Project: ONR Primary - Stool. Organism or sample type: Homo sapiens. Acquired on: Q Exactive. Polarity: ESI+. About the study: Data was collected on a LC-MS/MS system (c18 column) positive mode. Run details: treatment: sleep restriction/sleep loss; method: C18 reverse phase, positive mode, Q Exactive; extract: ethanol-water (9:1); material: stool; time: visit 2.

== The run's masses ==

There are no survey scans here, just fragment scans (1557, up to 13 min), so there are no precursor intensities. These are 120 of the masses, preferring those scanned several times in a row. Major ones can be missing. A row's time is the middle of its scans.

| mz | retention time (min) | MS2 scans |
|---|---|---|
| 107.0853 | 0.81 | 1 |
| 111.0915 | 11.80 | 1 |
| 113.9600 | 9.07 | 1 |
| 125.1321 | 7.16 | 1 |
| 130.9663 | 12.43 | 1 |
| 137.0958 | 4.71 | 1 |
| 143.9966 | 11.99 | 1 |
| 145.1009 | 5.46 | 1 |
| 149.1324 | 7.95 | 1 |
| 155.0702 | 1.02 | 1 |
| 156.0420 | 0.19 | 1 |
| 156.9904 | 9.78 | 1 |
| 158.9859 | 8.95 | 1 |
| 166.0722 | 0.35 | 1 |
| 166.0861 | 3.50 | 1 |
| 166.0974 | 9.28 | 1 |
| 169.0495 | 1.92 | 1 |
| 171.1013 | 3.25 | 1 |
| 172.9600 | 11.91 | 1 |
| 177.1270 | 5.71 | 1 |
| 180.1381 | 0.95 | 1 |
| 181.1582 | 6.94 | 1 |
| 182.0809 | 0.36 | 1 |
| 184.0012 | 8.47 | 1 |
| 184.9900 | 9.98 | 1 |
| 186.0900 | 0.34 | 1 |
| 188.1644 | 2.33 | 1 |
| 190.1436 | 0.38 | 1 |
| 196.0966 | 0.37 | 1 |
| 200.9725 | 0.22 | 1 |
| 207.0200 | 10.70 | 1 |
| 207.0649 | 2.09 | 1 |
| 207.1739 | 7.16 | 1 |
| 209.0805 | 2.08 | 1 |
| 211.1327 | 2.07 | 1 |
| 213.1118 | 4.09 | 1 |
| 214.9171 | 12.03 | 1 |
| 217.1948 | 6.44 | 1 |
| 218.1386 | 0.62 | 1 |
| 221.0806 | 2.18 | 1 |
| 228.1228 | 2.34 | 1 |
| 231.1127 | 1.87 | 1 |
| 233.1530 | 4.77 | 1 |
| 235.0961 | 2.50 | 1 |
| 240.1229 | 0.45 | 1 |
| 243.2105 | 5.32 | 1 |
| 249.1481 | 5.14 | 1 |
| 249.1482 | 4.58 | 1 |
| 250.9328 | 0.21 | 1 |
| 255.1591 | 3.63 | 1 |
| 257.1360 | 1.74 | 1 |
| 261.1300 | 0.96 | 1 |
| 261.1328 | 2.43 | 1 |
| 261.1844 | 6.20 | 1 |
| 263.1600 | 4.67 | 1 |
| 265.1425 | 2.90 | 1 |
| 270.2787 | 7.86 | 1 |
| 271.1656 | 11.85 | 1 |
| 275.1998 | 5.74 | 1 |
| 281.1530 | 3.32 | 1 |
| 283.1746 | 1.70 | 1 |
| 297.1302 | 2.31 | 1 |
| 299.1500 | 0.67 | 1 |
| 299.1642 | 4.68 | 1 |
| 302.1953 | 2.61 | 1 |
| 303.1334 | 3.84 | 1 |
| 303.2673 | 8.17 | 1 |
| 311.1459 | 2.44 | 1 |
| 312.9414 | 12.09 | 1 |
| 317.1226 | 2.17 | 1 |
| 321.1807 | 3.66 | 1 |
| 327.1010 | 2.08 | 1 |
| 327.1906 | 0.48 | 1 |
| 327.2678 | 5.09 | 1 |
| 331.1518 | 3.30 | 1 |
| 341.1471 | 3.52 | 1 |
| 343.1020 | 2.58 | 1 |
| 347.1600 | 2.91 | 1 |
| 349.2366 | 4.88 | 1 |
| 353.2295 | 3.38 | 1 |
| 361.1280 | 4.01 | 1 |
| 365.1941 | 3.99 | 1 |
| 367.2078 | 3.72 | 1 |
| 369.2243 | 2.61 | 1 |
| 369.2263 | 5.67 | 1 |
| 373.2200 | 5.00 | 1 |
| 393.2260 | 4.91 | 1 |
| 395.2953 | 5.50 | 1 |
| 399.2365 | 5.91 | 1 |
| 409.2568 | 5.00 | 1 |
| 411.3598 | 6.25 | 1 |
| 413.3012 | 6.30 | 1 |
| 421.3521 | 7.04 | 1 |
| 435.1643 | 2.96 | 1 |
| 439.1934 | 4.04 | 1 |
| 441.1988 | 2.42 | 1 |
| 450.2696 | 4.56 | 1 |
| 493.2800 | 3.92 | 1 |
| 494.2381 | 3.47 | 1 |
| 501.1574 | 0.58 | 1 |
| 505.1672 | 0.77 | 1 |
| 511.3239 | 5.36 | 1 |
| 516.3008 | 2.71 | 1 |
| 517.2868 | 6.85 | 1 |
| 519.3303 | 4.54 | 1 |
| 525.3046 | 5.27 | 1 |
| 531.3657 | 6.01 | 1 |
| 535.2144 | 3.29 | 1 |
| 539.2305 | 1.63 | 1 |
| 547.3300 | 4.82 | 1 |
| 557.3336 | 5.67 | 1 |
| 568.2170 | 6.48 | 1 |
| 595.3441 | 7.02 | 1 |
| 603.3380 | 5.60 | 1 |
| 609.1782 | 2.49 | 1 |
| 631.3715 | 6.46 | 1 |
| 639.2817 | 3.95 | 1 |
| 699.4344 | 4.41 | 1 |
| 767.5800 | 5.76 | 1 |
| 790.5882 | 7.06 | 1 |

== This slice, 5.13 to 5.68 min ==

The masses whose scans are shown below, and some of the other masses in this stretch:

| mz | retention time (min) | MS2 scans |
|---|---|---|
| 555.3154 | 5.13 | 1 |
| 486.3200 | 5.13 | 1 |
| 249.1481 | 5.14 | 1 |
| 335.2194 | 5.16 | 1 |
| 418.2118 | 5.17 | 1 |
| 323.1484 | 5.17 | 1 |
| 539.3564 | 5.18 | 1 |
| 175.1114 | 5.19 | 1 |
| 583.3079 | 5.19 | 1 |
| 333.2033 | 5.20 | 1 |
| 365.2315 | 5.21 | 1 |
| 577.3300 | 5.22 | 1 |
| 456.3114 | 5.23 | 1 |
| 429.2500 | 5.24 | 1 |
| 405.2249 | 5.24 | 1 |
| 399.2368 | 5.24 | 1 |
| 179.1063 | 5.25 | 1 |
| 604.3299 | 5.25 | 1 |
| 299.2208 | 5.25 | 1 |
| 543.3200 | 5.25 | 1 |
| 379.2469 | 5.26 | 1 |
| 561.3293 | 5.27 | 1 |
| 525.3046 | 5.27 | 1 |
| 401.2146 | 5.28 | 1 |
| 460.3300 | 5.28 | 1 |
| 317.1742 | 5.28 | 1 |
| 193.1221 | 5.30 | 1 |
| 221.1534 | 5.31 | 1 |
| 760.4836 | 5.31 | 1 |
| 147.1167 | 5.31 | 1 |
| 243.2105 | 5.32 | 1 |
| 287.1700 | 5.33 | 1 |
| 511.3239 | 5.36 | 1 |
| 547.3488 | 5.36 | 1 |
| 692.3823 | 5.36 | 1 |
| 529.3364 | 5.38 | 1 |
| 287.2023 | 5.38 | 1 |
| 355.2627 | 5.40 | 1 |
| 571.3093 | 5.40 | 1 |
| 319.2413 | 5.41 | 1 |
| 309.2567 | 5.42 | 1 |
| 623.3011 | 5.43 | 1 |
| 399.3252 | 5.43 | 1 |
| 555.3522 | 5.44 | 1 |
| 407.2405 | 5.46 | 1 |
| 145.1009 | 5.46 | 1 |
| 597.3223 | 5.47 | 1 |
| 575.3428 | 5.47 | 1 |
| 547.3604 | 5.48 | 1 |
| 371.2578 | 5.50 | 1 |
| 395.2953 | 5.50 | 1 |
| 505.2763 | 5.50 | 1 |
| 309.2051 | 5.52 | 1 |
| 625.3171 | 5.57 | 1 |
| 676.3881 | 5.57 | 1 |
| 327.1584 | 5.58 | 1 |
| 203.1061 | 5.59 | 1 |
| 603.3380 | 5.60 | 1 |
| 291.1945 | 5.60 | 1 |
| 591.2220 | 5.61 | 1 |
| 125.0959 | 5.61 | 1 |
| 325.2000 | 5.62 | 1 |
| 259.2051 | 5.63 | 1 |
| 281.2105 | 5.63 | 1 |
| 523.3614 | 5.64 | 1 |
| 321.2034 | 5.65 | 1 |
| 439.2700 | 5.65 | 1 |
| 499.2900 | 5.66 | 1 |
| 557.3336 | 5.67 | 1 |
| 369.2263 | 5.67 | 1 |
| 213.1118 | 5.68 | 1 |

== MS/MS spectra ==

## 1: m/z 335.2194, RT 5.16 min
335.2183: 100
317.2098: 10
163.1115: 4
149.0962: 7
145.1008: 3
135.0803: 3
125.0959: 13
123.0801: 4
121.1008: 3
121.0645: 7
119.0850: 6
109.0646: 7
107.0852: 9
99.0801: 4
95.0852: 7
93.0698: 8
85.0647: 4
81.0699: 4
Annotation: Losses from the precursor: H2O to 317.2098. Fragments with one fitting formula: 145.1008 C11H13+, 135.0803 C9H11O+, 125.0959 C8H13O+, 123.0801 C8H11O+, 121.1008 C9H13+, 121.0645 C8H9O+, 119.0850 C9H11+, 109.0646 C7H9O+, 107.0852 C8H11+, 99.0801 C6H11O+, 95.0852 C7H11+, 93.0698 C7H9+, 85.0647 C5H9O+, 81.0699 C6H9+. Ranked ion formulas (unconfirmed): C18H32NaO4+, score 0.23. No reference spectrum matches.

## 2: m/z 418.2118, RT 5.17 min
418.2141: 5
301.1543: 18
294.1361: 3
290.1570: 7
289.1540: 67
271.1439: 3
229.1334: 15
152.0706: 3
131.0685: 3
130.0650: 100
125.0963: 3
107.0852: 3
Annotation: Ion C25H28N3O3+, likely [M+H]+ of C25H27N3O3; structure open. Estimated probability 0.88.
Annotated peaks: m/z 418.2141 C25H28N3O3+ (precursor); m/z 301.1543 C17H21N2O3+; m/z 289.1540 C16H21N2O3+; m/z 229.1334 C14H17N2O+; m/z 130.0650 C9H8N+

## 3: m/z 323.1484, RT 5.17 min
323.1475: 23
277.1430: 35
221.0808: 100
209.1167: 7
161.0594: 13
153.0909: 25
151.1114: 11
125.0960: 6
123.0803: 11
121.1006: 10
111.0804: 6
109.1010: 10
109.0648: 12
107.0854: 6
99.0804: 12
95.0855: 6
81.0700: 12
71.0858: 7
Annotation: Ion C17H23O6+, likely [M+H]+ of C17H22O6; structure open. Estimated probability 0.74.
Annotated peaks: m/z 323.1475 C17H23O6+ (precursor); m/z 277.1430 C16H21O4+; m/z 221.0808 C12H13O4+; m/z 209.1167 C12H17O3+; m/z 161.0594 C10H9O2+; m/z 153.0909 C9H13O2+; m/z 151.1114 C10H15O+; m/z 125.0960 C8H13O+; m/z 123.0803 C8H11O+; m/z 121.1006 C9H13+; m/z 111.0804 C7H11O+; m/z 109.1010 C8H13+; m/z 109.0648 C7H9O+; m/z 107.0854 C8H11+; m/z 99.0804 C6H11O+; m/z 95.0855 C7H11+; m/z 81.0700 C6H9+; m/z 71.0858 C5H11+

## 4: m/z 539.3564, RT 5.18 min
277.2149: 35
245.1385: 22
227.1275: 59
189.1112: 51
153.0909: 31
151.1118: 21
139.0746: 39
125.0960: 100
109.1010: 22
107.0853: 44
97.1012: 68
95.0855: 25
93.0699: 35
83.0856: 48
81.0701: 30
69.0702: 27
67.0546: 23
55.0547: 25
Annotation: Tentative composition C30H51O8+. Estimated probability 0.88.
Annotated peaks: m/z 245.1385 C12H21O5+; m/z 227.1275 C12H19O4+; m/z 189.1112 C9H17O4+; m/z 153.0909 C9H13O2+; m/z 151.1118 C10H15O+; m/z 139.0746 C8H11O2+; m/z 125.0960 C8H13O+; m/z 109.1010 C8H13+; m/z 107.0853 C8H11+; m/z 97.1012 C7H13+; m/z 95.0855 C7H11+; m/z 93.0699 C7H9+; m/z 83.0856 C6H11+; m/z 81.0701 C6H9+; m/z 69.0702 C5H9+; m/z 67.0546 C5H7+; m/z 55.0547 C4H7+

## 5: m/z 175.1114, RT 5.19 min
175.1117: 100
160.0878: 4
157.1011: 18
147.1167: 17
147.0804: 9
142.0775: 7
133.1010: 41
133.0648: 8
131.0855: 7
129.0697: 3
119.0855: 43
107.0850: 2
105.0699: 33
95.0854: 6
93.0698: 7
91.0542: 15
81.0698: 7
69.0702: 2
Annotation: Ion formula C12H15O+; adduct and structure open. Estimated probability 1.00.
Annotated peaks: m/z 175.1117 C12H15O+ (precursor); m/z 157.1011 C12H13+; m/z 147.1167 C11H15+; m/z 147.0804 C10H11O+; m/z 142.0775 C11H10+•; m/z 133.1010 C10H13+; m/z 133.0648 C9H9O+; m/z 131.0855 C10H11+; m/z 129.0697 C10H9+; m/z 119.0855 C9H11+; m/z 107.0850 C8H11+; m/z 105.0699 C8H9+; m/z 95.0854 C7H11+; m/z 93.0698 C7H9+; m/z 91.0542 C7H7+; m/z 81.0698 C6H9+; m/z 69.0702 C5H9+

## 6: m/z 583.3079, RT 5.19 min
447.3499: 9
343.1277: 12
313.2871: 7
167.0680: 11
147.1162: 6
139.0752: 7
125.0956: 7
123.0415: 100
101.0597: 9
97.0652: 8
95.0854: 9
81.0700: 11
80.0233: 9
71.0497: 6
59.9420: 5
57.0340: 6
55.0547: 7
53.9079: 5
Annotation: Tentative composition C28H48NaO11+.
Annotated peaks: m/z 167.0680 C7H12NaO3+; m/z 147.1162 C11H15+; m/z 139.0752 C8H11O2+; m/z 125.0956 C8H13O+; m/z 123.0415 C5H8NaO2+; m/z 101.0597 C5H9O2+; m/z 97.0652 C6H9O+; m/z 95.0854 C7H11+; m/z 81.0700 C6H9+; m/z 71.0497 C4H7O+; m/z 57.0340 C3H5O+; m/z 55.0547 C4H7+

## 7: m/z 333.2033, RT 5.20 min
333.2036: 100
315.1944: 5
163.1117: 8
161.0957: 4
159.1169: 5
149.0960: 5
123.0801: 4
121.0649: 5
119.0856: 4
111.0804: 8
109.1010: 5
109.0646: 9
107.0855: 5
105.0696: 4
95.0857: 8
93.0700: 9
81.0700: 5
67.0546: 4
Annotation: Ion formula C18H30NaO4+; adduct and structure open. This ion alone may not settle the call. Estimated probability 0.96.
Annotated peaks: m/z 333.2036 C18H30NaO4+ (precursor); m/z 163.1117 C11H15O+; m/z 161.0957 C11H13O+; m/z 159.1169 C12H15+; m/z 149.0960 C10H13O+; m/z 123.0801 C8H11O+; m/z 121.0649 C8H9O+; m/z 119.0856 C9H11+; m/z 111.0804 C7H11O+; m/z 109.1010 C8H13+; m/z 109.0646 C7H9O+; m/z 107.0855 C8H11+; m/z 105.0696 C8H9+; m/z 95.0857 C7H11+; m/z 93.0700 C7H9+; m/z 81.0700 C6H9+; m/z 67.0546 C5H7+

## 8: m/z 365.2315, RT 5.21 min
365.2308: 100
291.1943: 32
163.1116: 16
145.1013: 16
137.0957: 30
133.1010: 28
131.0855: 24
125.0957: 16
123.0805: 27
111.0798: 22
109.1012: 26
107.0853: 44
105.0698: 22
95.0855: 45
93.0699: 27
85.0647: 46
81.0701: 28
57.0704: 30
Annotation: Tentative composition C21H33O5+. Estimated probability 0.81.
Annotated peaks: m/z 365.2308 C21H33O5+ (precursor); m/z 291.1943 C18H27O3+; m/z 163.1116 C11H15O+; m/z 145.1013 C11H13+; m/z 137.0957 C9H13O+; m/z 133.1010 C10H13+; m/z 131.0855 C10H11+; m/z 125.0957 C8H13O+; m/z 123.0805 C8H11O+; m/z 111.0798 C7H11O+; m/z 109.1012 C8H13+; m/z 107.0853 C8H11+; m/z 105.0698 C8H9+; m/z 95.0855 C7H11+; m/z 93.0699 C7H9+; m/z 85.0647 C5H9O+; m/z 81.0701 C6H9+; m/z 57.0704 C4H9+

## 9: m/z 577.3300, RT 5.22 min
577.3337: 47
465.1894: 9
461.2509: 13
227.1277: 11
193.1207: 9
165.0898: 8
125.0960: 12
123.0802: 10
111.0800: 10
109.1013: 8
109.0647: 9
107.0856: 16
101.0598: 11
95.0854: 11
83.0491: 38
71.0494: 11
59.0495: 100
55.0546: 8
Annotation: Fragments with one fitting formula: 125.0960 C8H13O+, 123.0802 C8H11O+, 111.0800 C7H11O+, 109.1013 C8H13+, 109.0647 C7H9O+, 107.0856 C8H11+, 101.0598 C5H9O2+, 95.0854 C7H11+, 83.0491 C5H7O+, 71.0494 C4H7O+, 59.0495 C3H7O+, 55.0546 C4H7+. No formula scored well. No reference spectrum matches.

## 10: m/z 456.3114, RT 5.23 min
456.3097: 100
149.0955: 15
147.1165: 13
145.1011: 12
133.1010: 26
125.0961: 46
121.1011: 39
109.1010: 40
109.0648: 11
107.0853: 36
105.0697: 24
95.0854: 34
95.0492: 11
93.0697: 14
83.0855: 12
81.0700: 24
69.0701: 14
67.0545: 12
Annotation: Tentative composition C28H42NO4+. Estimated probability 0.73.
Annotated peaks: m/z 456.3097 C28H42NO4+ (precursor); m/z 149.0955 C10H13O+; m/z 147.1165 C11H15+; m/z 145.1011 C11H13+; m/z 133.1010 C10H13+; m/z 125.0961 C8H13O+; m/z 121.1011 C9H13+; m/z 109.1010 C8H13+; m/z 109.0648 C7H9O+; m/z 107.0853 C8H11+; m/z 105.0697 C8H9+; m/z 95.0854 C7H11+; m/z 95.0492 C6H7O+; m/z 93.0697 C7H9+; m/z 83.0855 C6H11+; m/z 81.0700 C6H9+; m/z 69.0701 C5H9+; m/z 67.0545 C5H7+

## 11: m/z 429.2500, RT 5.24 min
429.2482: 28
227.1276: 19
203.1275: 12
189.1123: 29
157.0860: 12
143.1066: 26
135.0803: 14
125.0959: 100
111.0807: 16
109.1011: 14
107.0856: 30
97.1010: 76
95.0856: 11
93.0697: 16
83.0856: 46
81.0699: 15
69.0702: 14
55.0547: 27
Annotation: Ion C22H37O8+, likely [M+H]+ of C22H36O8; structure open. Estimated probability 0.79.
Annotated peaks: m/z 429.2482 C22H37O8+ (precursor); m/z 227.1276 C12H19O4+; m/z 203.1275 C10H19O4+; m/z 189.1123 C9H17O4+; m/z 157.0860 C8H13O3+; m/z 143.1066 C8H15O2+; m/z 135.0803 C9H11O+; m/z 125.0959 C8H13O+; m/z 111.0807 C7H11O+; m/z 109.1011 C8H13+; m/z 107.0856 C8H11+; m/z 97.1010 C7H13+; m/z 95.0856 C7H11+; m/z 93.0697 C7H9+; m/z 83.0856 C6H11+; m/z 81.0699 C6H9+; m/z 69.0702 C5H9+; m/z 55.0547 C4H7+

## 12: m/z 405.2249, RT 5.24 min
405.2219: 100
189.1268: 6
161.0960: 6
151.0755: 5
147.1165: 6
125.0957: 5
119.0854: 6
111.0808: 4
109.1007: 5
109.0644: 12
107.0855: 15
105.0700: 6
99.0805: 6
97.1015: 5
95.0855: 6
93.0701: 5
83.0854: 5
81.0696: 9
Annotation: Fragments with one fitting formula: 151.0755 C9H11O2+, 147.1165 C11H15+, 125.0957 C8H13O+, 119.0854 C9H11+, 111.0808 C7H11O+, 109.1007 C8H13+, 109.0644 C7H9O+, 107.0855 C8H11+, 105.0700 C8H9+, 99.0805 C6H11O+, 97.1015 C7H13+, 95.0855 C7H11+, 93.0701 C7H9+, 83.0854 C6H11+, 81.0696 C6H9+. Ranked ion formulas (unconfirmed): C23H33O6+, score 0.34. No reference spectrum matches. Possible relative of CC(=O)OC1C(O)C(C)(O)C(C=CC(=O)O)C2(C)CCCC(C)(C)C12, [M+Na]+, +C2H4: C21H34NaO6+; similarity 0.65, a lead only.

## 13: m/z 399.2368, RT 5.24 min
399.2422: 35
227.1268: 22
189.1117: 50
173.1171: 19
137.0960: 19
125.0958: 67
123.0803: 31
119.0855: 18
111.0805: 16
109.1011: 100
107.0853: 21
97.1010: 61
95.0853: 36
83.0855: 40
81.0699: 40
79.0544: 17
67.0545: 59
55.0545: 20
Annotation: Ion C21H35O7+, likely [M+H]+ of C21H34O7; structure open. Estimated probability 0.86.
Annotated peaks: m/z 399.2422 C21H35O7+ (precursor); m/z 227.1268 C12H19O4+; m/z 189.1117 C9H17O4+; m/z 173.1171 C9H17O3+; m/z 137.0960 C9H13O+; m/z 125.0958 C8H13O+; m/z 123.0803 C8H11O+; m/z 119.0855 C9H11+; m/z 111.0805 C7H11O+; m/z 109.1011 C8H13+; m/z 107.0853 C8H11+; m/z 97.1010 C7H13+; m/z 95.0853 C7H11+; m/z 83.0855 C6H11+; m/z 81.0699 C6H9+; m/z 79.0544 C6H7+; m/z 67.0545 C5H7+; m/z 55.0545 C4H7+

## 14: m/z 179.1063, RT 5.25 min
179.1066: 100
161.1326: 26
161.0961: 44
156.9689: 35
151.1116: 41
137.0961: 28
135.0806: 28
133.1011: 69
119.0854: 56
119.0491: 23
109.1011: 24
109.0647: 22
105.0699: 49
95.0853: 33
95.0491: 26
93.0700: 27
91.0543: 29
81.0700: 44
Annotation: Ion formula C11H15O2+; adduct and structure open. Estimated probability 1.00.
Annotated peaks: m/z 179.1066 C11H15O2+ (precursor); m/z 161.0961 C11H13O+; m/z 151.1116 C10H15O+; m/z 137.0961 C9H13O+; m/z 135.0806 C9H11O+; m/z 133.1011 C10H13+; m/z 119.0854 C9H11+; m/z 119.0491 C8H7O+; m/z 109.1011 C8H13+; m/z 109.0647 C7H9O+; m/z 105.0699 C8H9+; m/z 95.0853 C7H11+; m/z 95.0491 C6H7O+; m/z 93.0700 C7H9+; m/z 91.0543 C7H7+; m/z 81.0700 C6H9+

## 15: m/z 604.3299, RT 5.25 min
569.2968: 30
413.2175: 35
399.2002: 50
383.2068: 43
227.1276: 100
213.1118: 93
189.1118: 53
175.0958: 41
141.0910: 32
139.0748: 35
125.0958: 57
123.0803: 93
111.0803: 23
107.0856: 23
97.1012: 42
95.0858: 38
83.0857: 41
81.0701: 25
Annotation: Fragments with one fitting formula: 141.0910 C8H13O2+, 125.0958 C8H13O+, 123.0803 C8H11O+, 111.0803 C7H11O+, 107.0856 C8H11+, 97.1012 C7H13+, 95.0858 C7H11+, 83.0857 C6H11+, 81.0701 C6H9+. Ranked ion formulas (unconfirmed): C29H50NO12+, score 0.19. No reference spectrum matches.

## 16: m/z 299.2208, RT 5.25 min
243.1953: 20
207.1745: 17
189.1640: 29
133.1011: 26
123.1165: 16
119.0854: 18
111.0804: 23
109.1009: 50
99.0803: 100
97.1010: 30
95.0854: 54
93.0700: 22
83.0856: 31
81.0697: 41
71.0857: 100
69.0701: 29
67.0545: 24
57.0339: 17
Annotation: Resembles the [M+H-H2O]+ spectrum of MG 12:0 (m/z 257.2111); the precursor differs by +C2H2O. 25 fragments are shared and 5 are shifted. Ion formula C17H31O4+. The formula is firmer than the structure.
Annotated peaks: m/z 243.1953 C14H27O3+; m/z 133.1011 C10H13+; m/z 123.1165 C9H15+; m/z 119.0854 C9H11+; m/z 111.0804 C7H11O+; m/z 109.1009 C8H13+; m/z 99.0803 C6H11O+; m/z 97.1010 C7H13+; m/z 95.0854 C7H11+; m/z 93.0700 C7H9+; m/z 83.0856 C6H11+; m/z 81.0697 C6H9+; m/z 71.0857 C5H11+; m/z 69.0701 C5H9+; m/z 67.0545 C5H7+; m/z 57.0339 C3H5O+

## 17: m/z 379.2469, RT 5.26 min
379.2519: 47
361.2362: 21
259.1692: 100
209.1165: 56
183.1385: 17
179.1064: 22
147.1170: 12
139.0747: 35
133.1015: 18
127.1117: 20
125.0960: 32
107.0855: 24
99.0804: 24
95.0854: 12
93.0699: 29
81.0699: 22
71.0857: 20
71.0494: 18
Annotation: Ion formula C22H35O5+; adduct and structure open. Estimated probability 0.99.
Annotated peaks: m/z 379.2519 C22H35O5+ (precursor); m/z 361.2362 C22H33O4+; m/z 259.1692 C17H23O2+; m/z 209.1165 C12H17O3+; m/z 183.1385 C11H19O2+; m/z 179.1064 C11H15O2+; m/z 147.1170 C11H15+; m/z 139.0747 C8H11O2+; m/z 133.1015 C10H13+; m/z 127.1117 C8H15O+; m/z 125.0960 C8H13O+; m/z 107.0855 C8H11+; m/z 99.0804 C6H11O+; m/z 95.0854 C7H11+; m/z 93.0699 C7H9+; m/z 81.0699 C6H9+; m/z 71.0857 C5H11+; m/z 71.0494 C4H7O+

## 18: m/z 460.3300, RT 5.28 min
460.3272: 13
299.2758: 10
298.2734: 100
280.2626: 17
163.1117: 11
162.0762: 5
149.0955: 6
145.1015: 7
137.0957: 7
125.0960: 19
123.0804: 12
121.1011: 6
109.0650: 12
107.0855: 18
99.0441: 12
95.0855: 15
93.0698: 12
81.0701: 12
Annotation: Fragments with one fitting formula: 163.1117 C11H15O+, 162.0762 C6H12NO4+, 145.1015 C11H13+, 137.0957 C9H13O+, 125.0960 C8H13O+, 123.0804 C8H11O+, 121.1011 C9H13+, 109.0650 C7H9O+, 107.0855 C8H11+, 99.0441 C5H7O2+, 95.0855 C7H11+, 93.0698 C7H9+, 81.0701 C6H9+. No formula scored well. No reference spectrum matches.

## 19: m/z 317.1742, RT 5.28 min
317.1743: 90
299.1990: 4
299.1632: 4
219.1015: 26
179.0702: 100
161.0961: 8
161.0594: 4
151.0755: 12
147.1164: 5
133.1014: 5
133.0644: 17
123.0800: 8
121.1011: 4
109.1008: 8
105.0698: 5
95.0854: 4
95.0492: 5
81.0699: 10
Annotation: Ion formula C19H25O4+; adduct and structure open. Estimated probability 0.99.
Annotated peaks: m/z 317.1743 C19H25O4+ (precursor); m/z 299.1632 C19H23O3+; m/z 219.1015 C13H15O3+; m/z 179.0702 C10H11O3+; m/z 161.0961 C11H13O+; m/z 161.0594 C10H9O2+; m/z 151.0755 C9H11O2+; m/z 147.1164 C11H15+; m/z 133.1014 C10H13+; m/z 133.0644 C9H9O+; m/z 123.0800 C8H11O+; m/z 121.1011 C9H13+; m/z 109.1008 C8H13+; m/z 105.0698 C8H9+; m/z 95.0854 C7H11+; m/z 95.0492 C6H7O+; m/z 81.0699 C6H9+

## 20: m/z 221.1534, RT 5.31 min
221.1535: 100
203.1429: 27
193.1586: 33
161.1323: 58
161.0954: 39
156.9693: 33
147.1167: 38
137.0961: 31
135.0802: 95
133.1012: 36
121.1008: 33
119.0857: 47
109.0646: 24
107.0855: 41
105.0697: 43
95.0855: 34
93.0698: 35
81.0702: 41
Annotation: Ion formula C14H21O2+; adduct and structure open. Estimated probability 1.00.
Annotated peaks: m/z 221.1535 C14H21O2+ (precursor); m/z 203.1429 C14H19O+; m/z 193.1586 C13H21O+; m/z 161.1323 C12H17+; m/z 161.0954 C11H13O+; m/z 147.1167 C11H15+; m/z 137.0961 C9H13O+; m/z 135.0802 C9H11O+; m/z 133.1012 C10H13+; m/z 121.1008 C9H13+; m/z 119.0857 C9H11+; m/z 109.0646 C7H9O+; m/z 107.0855 C8H11+; m/z 105.0697 C8H9+; m/z 95.0855 C7H11+; m/z 93.0698 C7H9+; m/z 81.0702 C6H9+

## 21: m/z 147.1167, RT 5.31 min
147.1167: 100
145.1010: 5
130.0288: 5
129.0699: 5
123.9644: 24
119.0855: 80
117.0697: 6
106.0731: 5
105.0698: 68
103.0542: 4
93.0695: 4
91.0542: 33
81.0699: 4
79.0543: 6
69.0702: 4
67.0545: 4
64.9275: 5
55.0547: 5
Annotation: Ion formula C11H15+; adduct and structure open. May be an in-source fragment. Estimated probability 1.00.
Annotated peaks: m/z 147.1167 C11H15+ (precursor); m/z 119.0855 C9H11+; m/z 117.0697 C9H9+; m/z 105.0698 C8H9+; m/z 103.0542 C8H7+; m/z 93.0695 C7H9+; m/z 91.0542 C7H7+; m/z 81.0699 C6H9+; m/z 79.0543 C6H7+; m/z 69.0702 C5H9+; m/z 67.0545 C5H7+; m/z 55.0547 C4H7+

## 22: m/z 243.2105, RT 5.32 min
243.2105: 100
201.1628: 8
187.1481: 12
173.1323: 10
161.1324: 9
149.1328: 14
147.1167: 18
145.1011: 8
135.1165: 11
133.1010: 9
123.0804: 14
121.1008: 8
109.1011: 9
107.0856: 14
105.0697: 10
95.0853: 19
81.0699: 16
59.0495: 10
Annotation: Ion formula C18H27+; adduct and structure open. Estimated probability 1.00.
Annotated peaks: m/z 243.2105 C18H27+ (precursor); m/z 201.1628 C15H21+; m/z 187.1481 C14H19+; m/z 173.1323 C13H17+; m/z 161.1324 C12H17+; m/z 149.1328 C11H17+; m/z 147.1167 C11H15+; m/z 145.1011 C11H13+; m/z 135.1165 C10H15+; m/z 133.1010 C10H13+; m/z 121.1008 C9H13+; m/z 109.1011 C8H13+; m/z 107.0856 C8H11+; m/z 105.0697 C8H9+; m/z 95.0853 C7H11+; m/z 81.0699 C6H9+

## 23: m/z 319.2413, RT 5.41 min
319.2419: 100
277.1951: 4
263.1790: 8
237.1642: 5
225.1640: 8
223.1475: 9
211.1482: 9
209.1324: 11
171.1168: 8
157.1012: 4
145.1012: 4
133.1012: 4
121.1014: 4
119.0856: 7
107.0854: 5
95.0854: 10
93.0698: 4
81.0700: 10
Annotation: Ion formula C24H31+; adduct and structure open. Estimated probability 0.90.
Annotated peaks: m/z 319.2419 C24H31+ (precursor); m/z 277.1951 C21H25+; m/z 263.1790 C20H23+; m/z 237.1642 C18H21+; m/z 225.1640 C17H21+; m/z 223.1475 C17H19+; m/z 211.1482 C16H19+; m/z 209.1324 C16H17+; m/z 171.1168 C13H15+; m/z 157.1012 C12H13+; m/z 145.1012 C11H13+; m/z 133.1012 C10H13+; m/z 121.1014 C9H13+; m/z 119.0856 C9H11+; m/z 107.0854 C8H11+; m/z 95.0854 C7H11+; m/z 93.0698 C7H9+; m/z 81.0700 C6H9+

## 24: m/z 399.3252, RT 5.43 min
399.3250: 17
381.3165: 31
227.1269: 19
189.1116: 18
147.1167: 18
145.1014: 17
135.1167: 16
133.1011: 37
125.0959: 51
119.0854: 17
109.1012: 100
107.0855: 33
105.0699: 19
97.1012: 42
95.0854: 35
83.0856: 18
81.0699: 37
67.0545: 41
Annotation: Ion formula C27H43O2+; adduct and structure open. Estimated probability 1.00. Likely class: Steroids and steroid derivatives.
Annotated peaks: m/z 399.3250 C27H43O2+ (precursor); m/z 147.1167 C11H15+; m/z 145.1014 C11H13+; m/z 135.1167 C10H15+; m/z 133.1011 C10H13+; m/z 125.0959 C8H13O+; m/z 119.0854 C9H11+; m/z 109.1012 C8H13+; m/z 107.0855 C8H11+; m/z 105.0699 C8H9+; m/z 97.1012 C7H13+; m/z 95.0854 C7H11+; m/z 83.0856 C6H11+; m/z 81.0699 C6H9+; m/z 67.0545 C5H7+

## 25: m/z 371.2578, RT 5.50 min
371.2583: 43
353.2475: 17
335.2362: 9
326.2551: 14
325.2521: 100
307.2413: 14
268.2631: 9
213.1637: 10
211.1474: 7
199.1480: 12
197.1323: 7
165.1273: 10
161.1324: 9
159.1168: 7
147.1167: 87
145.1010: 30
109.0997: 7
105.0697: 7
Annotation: Ion formula C24H35O3+; adduct and structure open. Estimated probability 1.00. Likely class: Steroids and steroid derivatives.
Annotated peaks: m/z 371.2583 C24H35O3+ (precursor); m/z 353.2475 C24H33O2+; m/z 335.2362 C24H31O+; m/z 325.2521 C23H33O+; m/z 307.2413 C23H31+; m/z 213.1637 C16H21+; m/z 211.1474 C16H19+; m/z 199.1480 C15H19+; m/z 197.1323 C15H17+; m/z 165.1273 C11H17O+; m/z 161.1324 C12H17+; m/z 159.1168 C12H15+; m/z 147.1167 C11H15+; m/z 145.1010 C11H13+; m/z 105.0697 C8H9+

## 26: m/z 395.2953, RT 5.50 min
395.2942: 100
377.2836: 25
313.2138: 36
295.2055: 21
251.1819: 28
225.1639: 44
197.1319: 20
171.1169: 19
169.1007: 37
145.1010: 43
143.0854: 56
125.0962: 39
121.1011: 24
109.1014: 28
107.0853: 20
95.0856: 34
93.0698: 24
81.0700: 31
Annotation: Ion formula C27H39O2+; adduct and structure open. Estimated probability 0.99. Likely class: Steroids and steroid derivatives.
Annotated peaks: m/z 395.2942 C27H39O2+ (precursor); m/z 377.2836 C27H37O+; m/z 295.2055 C21H27O+; m/z 225.1639 C17H21+; m/z 197.1319 C15H17+; m/z 171.1169 C13H15+; m/z 169.1007 C13H13+; m/z 145.1010 C11H13+; m/z 143.0854 C11H11+; m/z 125.0962 C8H13O+; m/z 121.1011 C9H13+; m/z 109.1014 C8H13+; m/z 107.0853 C8H11+; m/z 95.0856 C7H11+; m/z 93.0698 C7H9+; m/z 81.0700 C6H9+

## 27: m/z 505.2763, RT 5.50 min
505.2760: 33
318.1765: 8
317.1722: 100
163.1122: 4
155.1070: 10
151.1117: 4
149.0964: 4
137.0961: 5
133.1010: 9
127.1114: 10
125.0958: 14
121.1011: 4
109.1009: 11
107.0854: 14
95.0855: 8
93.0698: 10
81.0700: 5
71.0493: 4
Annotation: Ion C26H42NaO8+, likely [M+Na]+ of C26H42O8; structure open. Estimated probability 0.92.
Annotated peaks: m/z 505.2760 C26H42NaO8+ (precursor); m/z 317.1722 C17H26NaO4+; m/z 163.1122 C11H15O+; m/z 155.1070 C9H15O2+; m/z 149.0964 C10H13O+; m/z 137.0961 C9H13O+; m/z 133.1010 C10H13+; m/z 127.1114 C8H15O+; m/z 125.0958 C8H13O+; m/z 121.1011 C9H13+; m/z 109.1009 C8H13+; m/z 107.0854 C8H11+; m/z 95.0855 C7H11+; m/z 93.0698 C7H9+; m/z 81.0700 C6H9+; m/z 71.0493 C4H7O+

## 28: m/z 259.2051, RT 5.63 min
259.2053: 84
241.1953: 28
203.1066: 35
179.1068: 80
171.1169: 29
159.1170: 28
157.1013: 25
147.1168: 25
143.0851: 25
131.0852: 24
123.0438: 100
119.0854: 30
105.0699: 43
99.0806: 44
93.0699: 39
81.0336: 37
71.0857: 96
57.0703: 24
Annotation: Ion formula C18H27O+; adduct and structure open. Estimated probability 1.00.
Annotated peaks: m/z 259.2053 C18H27O+ (precursor); m/z 241.1953 C18H25+; m/z 171.1169 C13H15+; m/z 159.1170 C12H15+; m/z 157.1013 C12H13+; m/z 147.1168 C11H15+; m/z 143.0851 C11H11+; m/z 131.0852 C10H11+; m/z 119.0854 C9H11+; m/z 105.0699 C8H9+; m/z 99.0806 C6H11O+; m/z 93.0699 C7H9+; m/z 81.0336 C5H5O+; m/z 71.0857 C5H11+; m/z 57.0703 C4H9+

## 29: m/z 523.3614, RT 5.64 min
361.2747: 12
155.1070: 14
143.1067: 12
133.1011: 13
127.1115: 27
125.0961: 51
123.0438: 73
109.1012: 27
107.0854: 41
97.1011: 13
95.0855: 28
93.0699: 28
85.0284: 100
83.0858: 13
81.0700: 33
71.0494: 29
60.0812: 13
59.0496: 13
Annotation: Tentative composition C30H51O7+. Estimated probability 0.73.
Annotated peaks: m/z 361.2747 C23H37O3+; m/z 155.1070 C9H15O2+; m/z 143.1067 C8H15O2+; m/z 133.1011 C10H13+; m/z 127.1115 C8H15O+; m/z 125.0961 C8H13O+; m/z 123.0438 C7H7O2+; m/z 109.1012 C8H13+; m/z 107.0854 C8H11+; m/z 97.1011 C7H13+; m/z 95.0855 C7H11+; m/z 93.0699 C7H9+; m/z 85.0284 C4H5O2+; m/z 83.0858 C6H11+; m/z 81.0700 C6H9+; m/z 71.0494 C4H7O+; m/z 59.0496 C3H7O+

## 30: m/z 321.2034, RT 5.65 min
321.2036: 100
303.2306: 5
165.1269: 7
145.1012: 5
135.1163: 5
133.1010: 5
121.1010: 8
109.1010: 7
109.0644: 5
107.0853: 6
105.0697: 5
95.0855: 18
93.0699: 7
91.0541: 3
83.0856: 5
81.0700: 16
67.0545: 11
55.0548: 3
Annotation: Fragments with one fitting formula: 135.1163 C10H15+, 121.1010 C9H13+, 109.1010 C8H13+, 109.0644 C7H9O+, 107.0853 C8H11+, 105.0697 C8H9+, 95.0855 C7H11+, 93.0699 C7H9+, 91.0541 C7H7+, 83.0856 C6H11+, 81.0700 C6H9+, 67.0545 C5H7+, 55.0548 C4H7+. Often a marker: 91.0541 (benzyl or tropylium); isomers are possible. Ranked ion formulas (unconfirmed): C17H30NaO4+, score 0.16. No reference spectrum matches.

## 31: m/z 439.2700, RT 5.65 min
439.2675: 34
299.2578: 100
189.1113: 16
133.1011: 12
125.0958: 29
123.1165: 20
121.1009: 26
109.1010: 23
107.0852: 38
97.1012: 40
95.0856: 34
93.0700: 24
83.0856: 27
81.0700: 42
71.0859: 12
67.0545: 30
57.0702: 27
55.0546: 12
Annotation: Tentative composition C24H39O7+. Estimated probability 0.74.
Annotated peaks: m/z 439.2675 C24H39O7+ (precursor); m/z 299.2578 C18H35O3+; m/z 189.1113 C9H17O4+; m/z 133.1011 C10H13+; m/z 125.0958 C8H13O+; m/z 123.1165 C9H15+; m/z 121.1009 C9H13+; m/z 109.1010 C8H13+; m/z 107.0852 C8H11+; m/z 97.1012 C7H13+; m/z 95.0856 C7H11+; m/z 93.0700 C7H9+; m/z 83.0856 C6H11+; m/z 81.0700 C6H9+; m/z 71.0859 C5H11+; m/z 67.0545 C5H7+; m/z 57.0702 C4H9+; m/z 55.0546 C4H7+

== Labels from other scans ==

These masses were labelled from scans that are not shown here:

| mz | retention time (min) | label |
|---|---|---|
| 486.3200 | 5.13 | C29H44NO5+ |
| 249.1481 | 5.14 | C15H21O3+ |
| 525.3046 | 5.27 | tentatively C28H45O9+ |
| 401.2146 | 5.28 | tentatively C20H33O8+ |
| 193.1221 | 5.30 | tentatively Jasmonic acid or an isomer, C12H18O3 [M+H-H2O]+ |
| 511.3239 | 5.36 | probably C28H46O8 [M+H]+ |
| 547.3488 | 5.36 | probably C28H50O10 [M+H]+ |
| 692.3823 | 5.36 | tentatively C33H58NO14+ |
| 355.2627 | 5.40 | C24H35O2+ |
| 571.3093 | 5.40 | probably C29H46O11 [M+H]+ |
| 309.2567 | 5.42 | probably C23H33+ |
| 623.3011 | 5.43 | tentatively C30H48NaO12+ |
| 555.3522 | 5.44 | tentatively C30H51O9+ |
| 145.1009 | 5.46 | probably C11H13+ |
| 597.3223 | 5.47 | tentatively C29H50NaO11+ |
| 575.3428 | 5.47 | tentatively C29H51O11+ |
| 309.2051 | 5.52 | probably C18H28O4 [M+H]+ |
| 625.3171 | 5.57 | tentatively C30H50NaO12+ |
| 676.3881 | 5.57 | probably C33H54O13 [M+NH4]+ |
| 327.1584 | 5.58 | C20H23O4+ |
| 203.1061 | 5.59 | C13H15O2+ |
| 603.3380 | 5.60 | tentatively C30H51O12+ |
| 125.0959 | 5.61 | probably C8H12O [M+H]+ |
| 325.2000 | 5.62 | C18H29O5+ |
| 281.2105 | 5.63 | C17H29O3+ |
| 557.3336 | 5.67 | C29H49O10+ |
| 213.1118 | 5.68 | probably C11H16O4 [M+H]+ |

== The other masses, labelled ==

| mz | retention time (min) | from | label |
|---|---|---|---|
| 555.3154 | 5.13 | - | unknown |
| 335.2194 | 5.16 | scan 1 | unknown |
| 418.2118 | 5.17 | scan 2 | probably C25H27N3O3 [M+H]+ |
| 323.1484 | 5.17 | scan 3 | probably C17H22O6 [M+H]+ |
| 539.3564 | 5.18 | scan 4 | tentatively C30H51O8+ |
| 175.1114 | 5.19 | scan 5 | C12H15O+ |
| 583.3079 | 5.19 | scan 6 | tentatively C28H48NaO11+ |
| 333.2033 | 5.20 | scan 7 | probably C18H30NaO4+ |
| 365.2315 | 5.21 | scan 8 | tentatively C21H33O5+ |
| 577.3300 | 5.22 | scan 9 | unknown |
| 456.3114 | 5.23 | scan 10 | tentatively C28H42NO4+ |
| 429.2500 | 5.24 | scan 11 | probably C22H36O8 [M+H]+ |
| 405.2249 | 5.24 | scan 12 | unknown |
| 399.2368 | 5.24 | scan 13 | probably C21H34O7 [M+H]+ |
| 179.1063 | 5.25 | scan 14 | C11H15O2+ |
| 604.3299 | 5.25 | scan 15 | unknown |
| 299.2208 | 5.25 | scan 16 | C17H31O4+ |
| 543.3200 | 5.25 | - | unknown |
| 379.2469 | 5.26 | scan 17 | C22H35O5+ |
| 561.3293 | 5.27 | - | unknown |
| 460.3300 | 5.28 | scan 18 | unknown |
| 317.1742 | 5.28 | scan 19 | C19H25O4+ |
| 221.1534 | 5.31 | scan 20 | C14H21O2+ |
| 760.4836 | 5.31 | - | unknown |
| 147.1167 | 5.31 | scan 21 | C11H15+ |
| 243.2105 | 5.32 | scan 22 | C18H27+ |
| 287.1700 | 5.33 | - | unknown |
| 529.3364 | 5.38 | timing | probably [M+H-H2O]+ of the molecule that gives 547.3488 (C28H50O10) |
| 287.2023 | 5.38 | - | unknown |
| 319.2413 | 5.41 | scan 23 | C24H31+ |
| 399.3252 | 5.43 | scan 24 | C27H43O2+ |
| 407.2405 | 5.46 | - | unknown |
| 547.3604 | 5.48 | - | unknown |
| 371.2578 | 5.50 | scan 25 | C24H35O3+ |
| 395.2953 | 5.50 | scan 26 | C27H39O2+ |
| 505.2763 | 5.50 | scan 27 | probably C26H42O8 [M+Na]+ |
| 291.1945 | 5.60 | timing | probably [M+H-H2O]+ of the molecule that gives 309.2051 (C18H28O4) |
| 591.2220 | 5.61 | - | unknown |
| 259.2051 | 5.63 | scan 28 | C18H27O+ |
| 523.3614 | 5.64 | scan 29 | tentatively C30H51O7+ |
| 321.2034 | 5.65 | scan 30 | unknown |
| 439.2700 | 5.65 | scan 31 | tentatively C24H39O7+ |
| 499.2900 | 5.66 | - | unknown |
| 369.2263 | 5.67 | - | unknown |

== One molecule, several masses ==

- At 5.36 min, 2 masses probably come from one molecule, C28H50O10: 547.3488 [M+H]+ and 529.3364 [M+H-H2O]+.
- At 5.52 min, 2 masses probably come from one molecule, C18H28O4: 309.2051 [M+H]+ and 291.1945 [M+H-H2O]+.